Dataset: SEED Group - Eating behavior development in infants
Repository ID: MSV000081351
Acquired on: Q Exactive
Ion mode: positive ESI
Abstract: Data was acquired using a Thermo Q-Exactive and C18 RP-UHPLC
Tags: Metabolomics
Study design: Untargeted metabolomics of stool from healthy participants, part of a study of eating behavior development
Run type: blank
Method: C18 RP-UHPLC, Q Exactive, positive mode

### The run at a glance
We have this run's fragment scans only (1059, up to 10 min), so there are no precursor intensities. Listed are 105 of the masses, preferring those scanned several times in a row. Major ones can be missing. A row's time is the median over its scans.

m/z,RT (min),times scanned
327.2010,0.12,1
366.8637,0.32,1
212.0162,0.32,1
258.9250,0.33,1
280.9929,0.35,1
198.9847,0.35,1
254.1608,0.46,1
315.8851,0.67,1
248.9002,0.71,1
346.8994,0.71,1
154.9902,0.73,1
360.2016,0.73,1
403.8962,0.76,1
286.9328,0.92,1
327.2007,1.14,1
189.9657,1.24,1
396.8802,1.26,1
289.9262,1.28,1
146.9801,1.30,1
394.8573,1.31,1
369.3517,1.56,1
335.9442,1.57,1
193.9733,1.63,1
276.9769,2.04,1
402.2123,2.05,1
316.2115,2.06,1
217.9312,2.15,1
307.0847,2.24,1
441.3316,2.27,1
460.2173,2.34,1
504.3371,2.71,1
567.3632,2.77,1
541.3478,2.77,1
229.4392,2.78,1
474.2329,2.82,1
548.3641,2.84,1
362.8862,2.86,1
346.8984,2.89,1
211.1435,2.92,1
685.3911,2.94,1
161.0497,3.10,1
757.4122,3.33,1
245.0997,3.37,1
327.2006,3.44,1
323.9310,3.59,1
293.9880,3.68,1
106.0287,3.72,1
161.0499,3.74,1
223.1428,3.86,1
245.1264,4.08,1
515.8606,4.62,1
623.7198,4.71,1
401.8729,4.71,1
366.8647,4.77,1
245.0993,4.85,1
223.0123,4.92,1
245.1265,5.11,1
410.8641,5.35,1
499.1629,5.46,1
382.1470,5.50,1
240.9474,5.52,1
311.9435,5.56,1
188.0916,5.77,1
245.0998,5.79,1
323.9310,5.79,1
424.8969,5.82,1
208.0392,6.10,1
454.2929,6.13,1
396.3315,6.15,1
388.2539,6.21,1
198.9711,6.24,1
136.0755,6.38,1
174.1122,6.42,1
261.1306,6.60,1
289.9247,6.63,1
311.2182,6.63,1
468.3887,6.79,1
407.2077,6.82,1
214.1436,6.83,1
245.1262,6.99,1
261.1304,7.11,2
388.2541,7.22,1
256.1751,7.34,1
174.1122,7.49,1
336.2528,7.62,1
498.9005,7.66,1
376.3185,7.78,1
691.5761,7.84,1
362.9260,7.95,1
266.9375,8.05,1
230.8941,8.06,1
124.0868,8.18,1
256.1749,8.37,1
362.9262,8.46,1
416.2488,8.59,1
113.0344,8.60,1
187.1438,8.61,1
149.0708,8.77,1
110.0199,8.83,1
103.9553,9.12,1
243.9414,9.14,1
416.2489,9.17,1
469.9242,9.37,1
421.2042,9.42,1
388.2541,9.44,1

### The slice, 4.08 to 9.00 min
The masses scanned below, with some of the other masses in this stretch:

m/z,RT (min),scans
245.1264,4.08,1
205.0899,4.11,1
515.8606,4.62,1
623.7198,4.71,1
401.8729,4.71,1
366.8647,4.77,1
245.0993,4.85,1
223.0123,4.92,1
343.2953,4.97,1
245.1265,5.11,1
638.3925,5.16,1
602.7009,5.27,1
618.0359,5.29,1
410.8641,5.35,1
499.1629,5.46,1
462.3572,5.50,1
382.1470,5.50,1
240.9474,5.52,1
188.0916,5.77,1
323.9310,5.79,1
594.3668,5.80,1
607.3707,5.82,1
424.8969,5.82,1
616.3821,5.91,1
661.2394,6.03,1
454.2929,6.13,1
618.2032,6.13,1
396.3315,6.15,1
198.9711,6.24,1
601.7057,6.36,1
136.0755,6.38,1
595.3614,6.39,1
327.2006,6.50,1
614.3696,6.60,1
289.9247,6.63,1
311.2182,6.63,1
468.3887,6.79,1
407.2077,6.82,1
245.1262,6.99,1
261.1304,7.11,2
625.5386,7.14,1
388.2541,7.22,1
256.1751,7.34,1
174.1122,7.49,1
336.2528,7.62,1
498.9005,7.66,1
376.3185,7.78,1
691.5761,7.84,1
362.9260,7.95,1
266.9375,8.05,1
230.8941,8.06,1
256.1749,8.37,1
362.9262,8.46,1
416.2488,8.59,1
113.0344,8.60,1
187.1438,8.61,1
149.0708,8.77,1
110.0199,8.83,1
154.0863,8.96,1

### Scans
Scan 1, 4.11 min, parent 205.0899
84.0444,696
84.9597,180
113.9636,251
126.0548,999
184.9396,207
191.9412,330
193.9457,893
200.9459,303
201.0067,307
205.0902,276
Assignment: The ion is C8H14NO5+. What was isolated is the M+1 isotope of that ion.

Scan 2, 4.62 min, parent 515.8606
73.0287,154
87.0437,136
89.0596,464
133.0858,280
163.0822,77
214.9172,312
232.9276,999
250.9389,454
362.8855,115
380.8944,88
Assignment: Small ions: 133.0858 C6H13O3+, 89.0596 C4H9O2+, 87.0437 C4H7O2+, 73.0287 C3H5O2+. Often a marker: 133.0858 (polyethylene glycol unit), 89.0596 (polyethylene glycol unit); isomers are possible.

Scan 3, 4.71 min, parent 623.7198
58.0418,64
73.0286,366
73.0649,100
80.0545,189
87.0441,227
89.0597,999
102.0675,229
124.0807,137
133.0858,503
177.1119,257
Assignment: Small ions: 133.0858 C6H13O3+, 89.0597 C4H9O2+, 87.0441 C4H7O2+, 73.0649 C4H9O+, 73.0286 C3H5O2+. Often a marker: 133.0858 (polyethylene glycol unit), 89.0597 (polyethylene glycol unit); isomers are possible.

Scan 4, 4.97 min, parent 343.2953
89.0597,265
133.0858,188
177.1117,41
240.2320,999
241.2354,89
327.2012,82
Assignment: The ion is C19H39N2O3+. Likely class: Carboxylic acids and derivatives.
Peak formulas, by exact mass:
- 240.2320 C15H30NO+

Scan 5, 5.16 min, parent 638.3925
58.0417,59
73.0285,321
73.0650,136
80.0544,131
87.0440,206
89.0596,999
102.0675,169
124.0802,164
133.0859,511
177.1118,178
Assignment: Tentative composition C27H60NO15+.
Ranked candidates for C27H56O15 [M+NH4]+:
- OCCOCCOCCOCCOCCOCCOCC(O)COCCOCCOCCOCCOCCOCCO (in silico): 0.11
- COC(O)COCCOCCOCCOCCOCCOCCOCCOCCOCCOCCOCCOCCO: 0.04
- not listed: 0.85
Peak formulas, by exact mass:
- 177.1118 C8H17O4+
- 133.0859 C6H13O3+
- 89.0596 C4H9O2+
- 87.0440 C4H7O2+
- 73.0650 C4H9O+
- 73.0285 C3H5O2+

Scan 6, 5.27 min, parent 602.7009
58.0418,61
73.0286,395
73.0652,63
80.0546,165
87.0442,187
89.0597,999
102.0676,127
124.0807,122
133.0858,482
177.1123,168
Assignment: Small ions: 133.0858 C6H13O3+, 89.0597 C4H9O2+, 87.0442 C4H7O2+, 73.0652 C4H9O+, 73.0286 C3H5O2+. Often a marker: 133.0858 (polyethylene glycol unit), 89.0597 (polyethylene glycol unit); isomers are possible.

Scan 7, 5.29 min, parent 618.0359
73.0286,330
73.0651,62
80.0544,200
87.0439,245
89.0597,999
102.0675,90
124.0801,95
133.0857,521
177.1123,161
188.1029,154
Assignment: Small ions: 89.0597 C4H9O2+, 87.0439 C4H7O2+, 73.0651 C4H9O+, 73.0286 C3H5O2+. Often a marker: 89.0597 (polyethylene glycol unit); isomers are possible.

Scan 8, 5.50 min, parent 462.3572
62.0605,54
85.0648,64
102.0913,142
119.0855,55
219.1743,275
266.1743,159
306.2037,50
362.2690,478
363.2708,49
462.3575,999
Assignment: C28H48NO4+; most likely C28H47NO4 as [M+H]+. No structure assigned.
Ranked candidates for C28H47NO4 [M+H]+:
- CC(C)(C)c1cc(CCC(=O)OCCN2C(C)(C)CC(O)CC2(C)C)cc(C(C)(C)C)c1O (in silico): 0.18
- CC(C)(C)c1cc(CCC(=O)OC2CC(C)(C)N(CCO)C(C)(C)C2)cc(C(C)(C)C)c1O: 0.06
- CCCCc1cc(CCC(=O)OCCN2C(C)(C)CC(O)CC2(C)C)cc(CCCC)c1O: 0.05
- not listed: 0.71
Peak formulas, by exact mass:
- 462.3575 precursor
- 362.2690 C22H36NO3+
- 266.1743 C15H24NO3+
- 219.1743 C15H23O+
- 119.0855 C9H11+
- 102.0913 C5H12NO+
- 85.0648 C5H9O+
- 62.0605 C2H8NO+

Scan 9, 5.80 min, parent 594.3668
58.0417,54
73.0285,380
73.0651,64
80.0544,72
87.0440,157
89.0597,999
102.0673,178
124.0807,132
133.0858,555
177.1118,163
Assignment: Tentative composition C25H56NO14+.
Ranked candidates for C25H52O14 [M+NH4]+:
- OCCOCCOCCOCCOCCOCCOCOCCOCCOCCOCCOCCOCCO (in silico): 0.11
- not listed: 0.89
Peak formulas, by exact mass:
- 177.1118 C8H17O4+
- 133.0858 C6H13O3+
- 89.0597 C4H9O2+
- 87.0440 C4H7O2+
- 73.0651 C4H9O+
- 73.0285 C3H5O2+

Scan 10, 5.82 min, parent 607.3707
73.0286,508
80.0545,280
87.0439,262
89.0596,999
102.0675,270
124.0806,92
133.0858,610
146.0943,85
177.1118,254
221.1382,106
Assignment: Small ions: 133.0858 C6H13O3+, 89.0596 C4H9O2+, 87.0439 C4H7O2+, 73.0286 C3H5O2+. Often a marker: 133.0858 (polyethylene glycol unit), 89.0596 (polyethylene glycol unit); isomers are possible.

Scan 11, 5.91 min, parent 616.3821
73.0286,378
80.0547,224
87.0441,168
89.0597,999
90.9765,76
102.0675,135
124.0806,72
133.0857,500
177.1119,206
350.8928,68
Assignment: Candidate ion formulas, none certain: C35H54NO8+ 0.16; C28H59NO11P+ 0.15. Small ions: 133.0857 C6H13O3+, 89.0597 C4H9O2+, 87.0441 C4H7O2+, 73.0286 C3H5O2+. Often a marker: 133.0857 (polyethylene glycol unit), 89.0597 (polyethylene glycol unit); isomers are possible.

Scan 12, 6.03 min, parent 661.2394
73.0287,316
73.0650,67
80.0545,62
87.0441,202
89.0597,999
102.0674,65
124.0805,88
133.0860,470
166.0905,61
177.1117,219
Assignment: Small ions: 133.0860 C6H13O3+, 89.0597 C4H9O2+, 87.0441 C4H7O2+, 73.0650 C4H9O+, 73.0287 C3H5O2+. Often a marker: 133.0860 (polyethylene glycol unit), 89.0597 (polyethylene glycol unit); isomers are possible.

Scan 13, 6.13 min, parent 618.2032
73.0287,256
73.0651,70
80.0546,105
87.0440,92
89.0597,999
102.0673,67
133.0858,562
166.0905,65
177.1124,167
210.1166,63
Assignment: Small ions: 133.0858 C6H13O3+, 89.0597 C4H9O2+, 87.0440 C4H7O2+, 73.0651 C4H9O+, 73.0287 C3H5O2+. Often a marker: 133.0858 (polyethylene glycol unit), 89.0597 (polyethylene glycol unit); isomers are possible.

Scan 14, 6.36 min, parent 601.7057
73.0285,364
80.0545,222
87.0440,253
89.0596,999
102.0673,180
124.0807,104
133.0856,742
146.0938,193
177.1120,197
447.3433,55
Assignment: Small ions: 89.0596 C4H9O2+, 87.0440 C4H7O2+, 73.0285 C3H5O2+. Often a marker: 89.0596 (polyethylene glycol unit); isomers are possible.

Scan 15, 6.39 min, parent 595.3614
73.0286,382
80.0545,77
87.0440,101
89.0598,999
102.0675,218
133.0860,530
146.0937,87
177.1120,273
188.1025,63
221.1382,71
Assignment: Small ions: 133.0860 C6H13O3+, 89.0598 C4H9O2+, 87.0440 C4H7O2+, 73.0286 C3H5O2+. Often a marker: 133.0860 (polyethylene glycol unit), 89.0598 (polyethylene glycol unit); isomers are possible.

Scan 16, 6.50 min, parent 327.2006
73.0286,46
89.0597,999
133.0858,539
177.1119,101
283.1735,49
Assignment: The ion is C14H31O8+. Likely class: Organooxygen compounds.
Peak formulas, by exact mass:
- 283.1735 C12H27O7+ (loss of C2H4O)
- 177.1119 C8H17O4+
- 133.0858 C6H13O3+
- 89.0597 C4H9O2+
- 73.0286 C3H5O2+

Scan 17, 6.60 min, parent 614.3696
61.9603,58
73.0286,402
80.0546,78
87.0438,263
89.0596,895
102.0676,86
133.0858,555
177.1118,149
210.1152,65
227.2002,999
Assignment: Candidate ion formulas, none certain: C35H52NO8+ 0.34. Small ions: 133.0858 C6H13O3+, 89.0596 C4H9O2+, 87.0438 C4H7O2+, 73.0286 C3H5O2+. Often a marker: 133.0858 (polyethylene glycol unit), 89.0596 (polyethylene glycol unit); isomers are possible.

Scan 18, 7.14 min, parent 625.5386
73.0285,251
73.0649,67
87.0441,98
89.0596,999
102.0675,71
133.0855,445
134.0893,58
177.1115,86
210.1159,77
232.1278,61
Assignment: Small ions: 89.0596 C4H9O2+, 87.0441 C4H7O2+, 73.0649 C4H9O+, 73.0285 C3H5O2+. Often a marker: 89.0596 (polyethylene glycol unit); isomers are possible.

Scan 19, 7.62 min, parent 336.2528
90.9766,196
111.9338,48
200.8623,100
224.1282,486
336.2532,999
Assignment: The ion is C20H34NO3+.
Peak formulas, by exact mass:
- 336.2532 precursor
- 224.1282 C12H18NO3+

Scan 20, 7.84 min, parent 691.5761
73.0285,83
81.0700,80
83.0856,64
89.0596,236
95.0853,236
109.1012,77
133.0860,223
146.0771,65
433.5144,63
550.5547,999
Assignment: Small ions: 133.0860 C6H13O3+, 109.1012 C8H13+, 95.0853 C7H11+, 89.0596 C4H9O2+, 83.0856 C6H11+, 81.0700 C6H9+, 73.0285 C3H5O2+. Often a marker: 133.0860 (polyethylene glycol unit), 89.0596 (polyethylene glycol unit); isomers are possible.

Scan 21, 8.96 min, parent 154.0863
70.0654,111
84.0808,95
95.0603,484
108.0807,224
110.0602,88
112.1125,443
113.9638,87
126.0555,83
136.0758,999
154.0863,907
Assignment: The ion is C8H12NO2+.
Peak formulas, by exact mass:
- 154.0863 precursor
- 136.0758 C8H10NO+ (loss of H2O)
- 126.0555 C6H8NO2+ (loss of C2H4)
- 110.0602 C6H8NO+ (loss of C2H4O)
- 108.0807 C7H10N+ (loss of CH2O2)
- 84.0808 C5H10N+ (loss of C3H2O2)
- 70.0654 C4H8N+ (loss of C4H4O2)

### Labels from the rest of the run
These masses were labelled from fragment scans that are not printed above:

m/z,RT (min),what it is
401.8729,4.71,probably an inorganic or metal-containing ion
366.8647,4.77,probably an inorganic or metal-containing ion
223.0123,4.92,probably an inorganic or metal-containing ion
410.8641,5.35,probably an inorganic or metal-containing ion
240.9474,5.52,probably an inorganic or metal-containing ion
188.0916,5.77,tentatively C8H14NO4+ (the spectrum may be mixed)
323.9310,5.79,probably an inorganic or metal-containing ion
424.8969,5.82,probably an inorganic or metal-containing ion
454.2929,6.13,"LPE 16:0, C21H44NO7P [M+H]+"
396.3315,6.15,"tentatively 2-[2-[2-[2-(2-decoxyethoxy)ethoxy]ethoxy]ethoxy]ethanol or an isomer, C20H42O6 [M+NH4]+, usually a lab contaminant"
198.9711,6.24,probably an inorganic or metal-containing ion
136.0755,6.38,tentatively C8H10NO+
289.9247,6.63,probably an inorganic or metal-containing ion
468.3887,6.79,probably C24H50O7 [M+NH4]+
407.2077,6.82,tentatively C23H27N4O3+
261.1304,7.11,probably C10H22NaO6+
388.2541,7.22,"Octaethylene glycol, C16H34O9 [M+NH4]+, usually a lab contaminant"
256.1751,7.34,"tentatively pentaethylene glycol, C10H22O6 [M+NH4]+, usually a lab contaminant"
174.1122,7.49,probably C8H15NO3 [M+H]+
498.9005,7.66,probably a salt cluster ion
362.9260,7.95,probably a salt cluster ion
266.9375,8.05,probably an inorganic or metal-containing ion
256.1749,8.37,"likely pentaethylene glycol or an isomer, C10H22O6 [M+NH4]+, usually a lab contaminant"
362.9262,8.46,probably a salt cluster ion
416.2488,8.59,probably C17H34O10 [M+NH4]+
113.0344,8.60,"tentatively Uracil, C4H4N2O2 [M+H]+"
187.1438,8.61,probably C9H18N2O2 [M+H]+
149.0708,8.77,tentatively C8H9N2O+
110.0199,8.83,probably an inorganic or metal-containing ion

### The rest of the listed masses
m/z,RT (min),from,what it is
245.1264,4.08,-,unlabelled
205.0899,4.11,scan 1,perhaps an isotope peak of C8H14NO5+
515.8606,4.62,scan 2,unlabelled
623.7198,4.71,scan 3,unlabelled
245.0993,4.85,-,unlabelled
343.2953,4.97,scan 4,C19H39N2O3+
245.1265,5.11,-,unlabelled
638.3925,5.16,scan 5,tentatively C27H60NO15+
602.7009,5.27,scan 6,unlabelled
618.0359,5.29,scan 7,unlabelled
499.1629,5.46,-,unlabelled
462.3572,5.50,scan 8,probably C28H47NO4 [M+H]+
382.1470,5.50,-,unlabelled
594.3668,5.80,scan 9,tentatively C25H56NO14+
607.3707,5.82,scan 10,unlabelled
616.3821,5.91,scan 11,unlabelled
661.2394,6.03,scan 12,unlabelled
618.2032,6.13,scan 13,unlabelled
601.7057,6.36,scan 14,unlabelled
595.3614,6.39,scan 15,unlabelled
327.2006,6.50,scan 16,C14H31O8+
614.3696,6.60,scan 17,unlabelled
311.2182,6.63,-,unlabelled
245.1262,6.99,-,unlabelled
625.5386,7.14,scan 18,unlabelled
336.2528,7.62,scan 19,C20H34NO3+
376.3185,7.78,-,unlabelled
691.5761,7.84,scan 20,unlabelled
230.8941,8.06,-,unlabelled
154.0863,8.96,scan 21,C8H12NO2+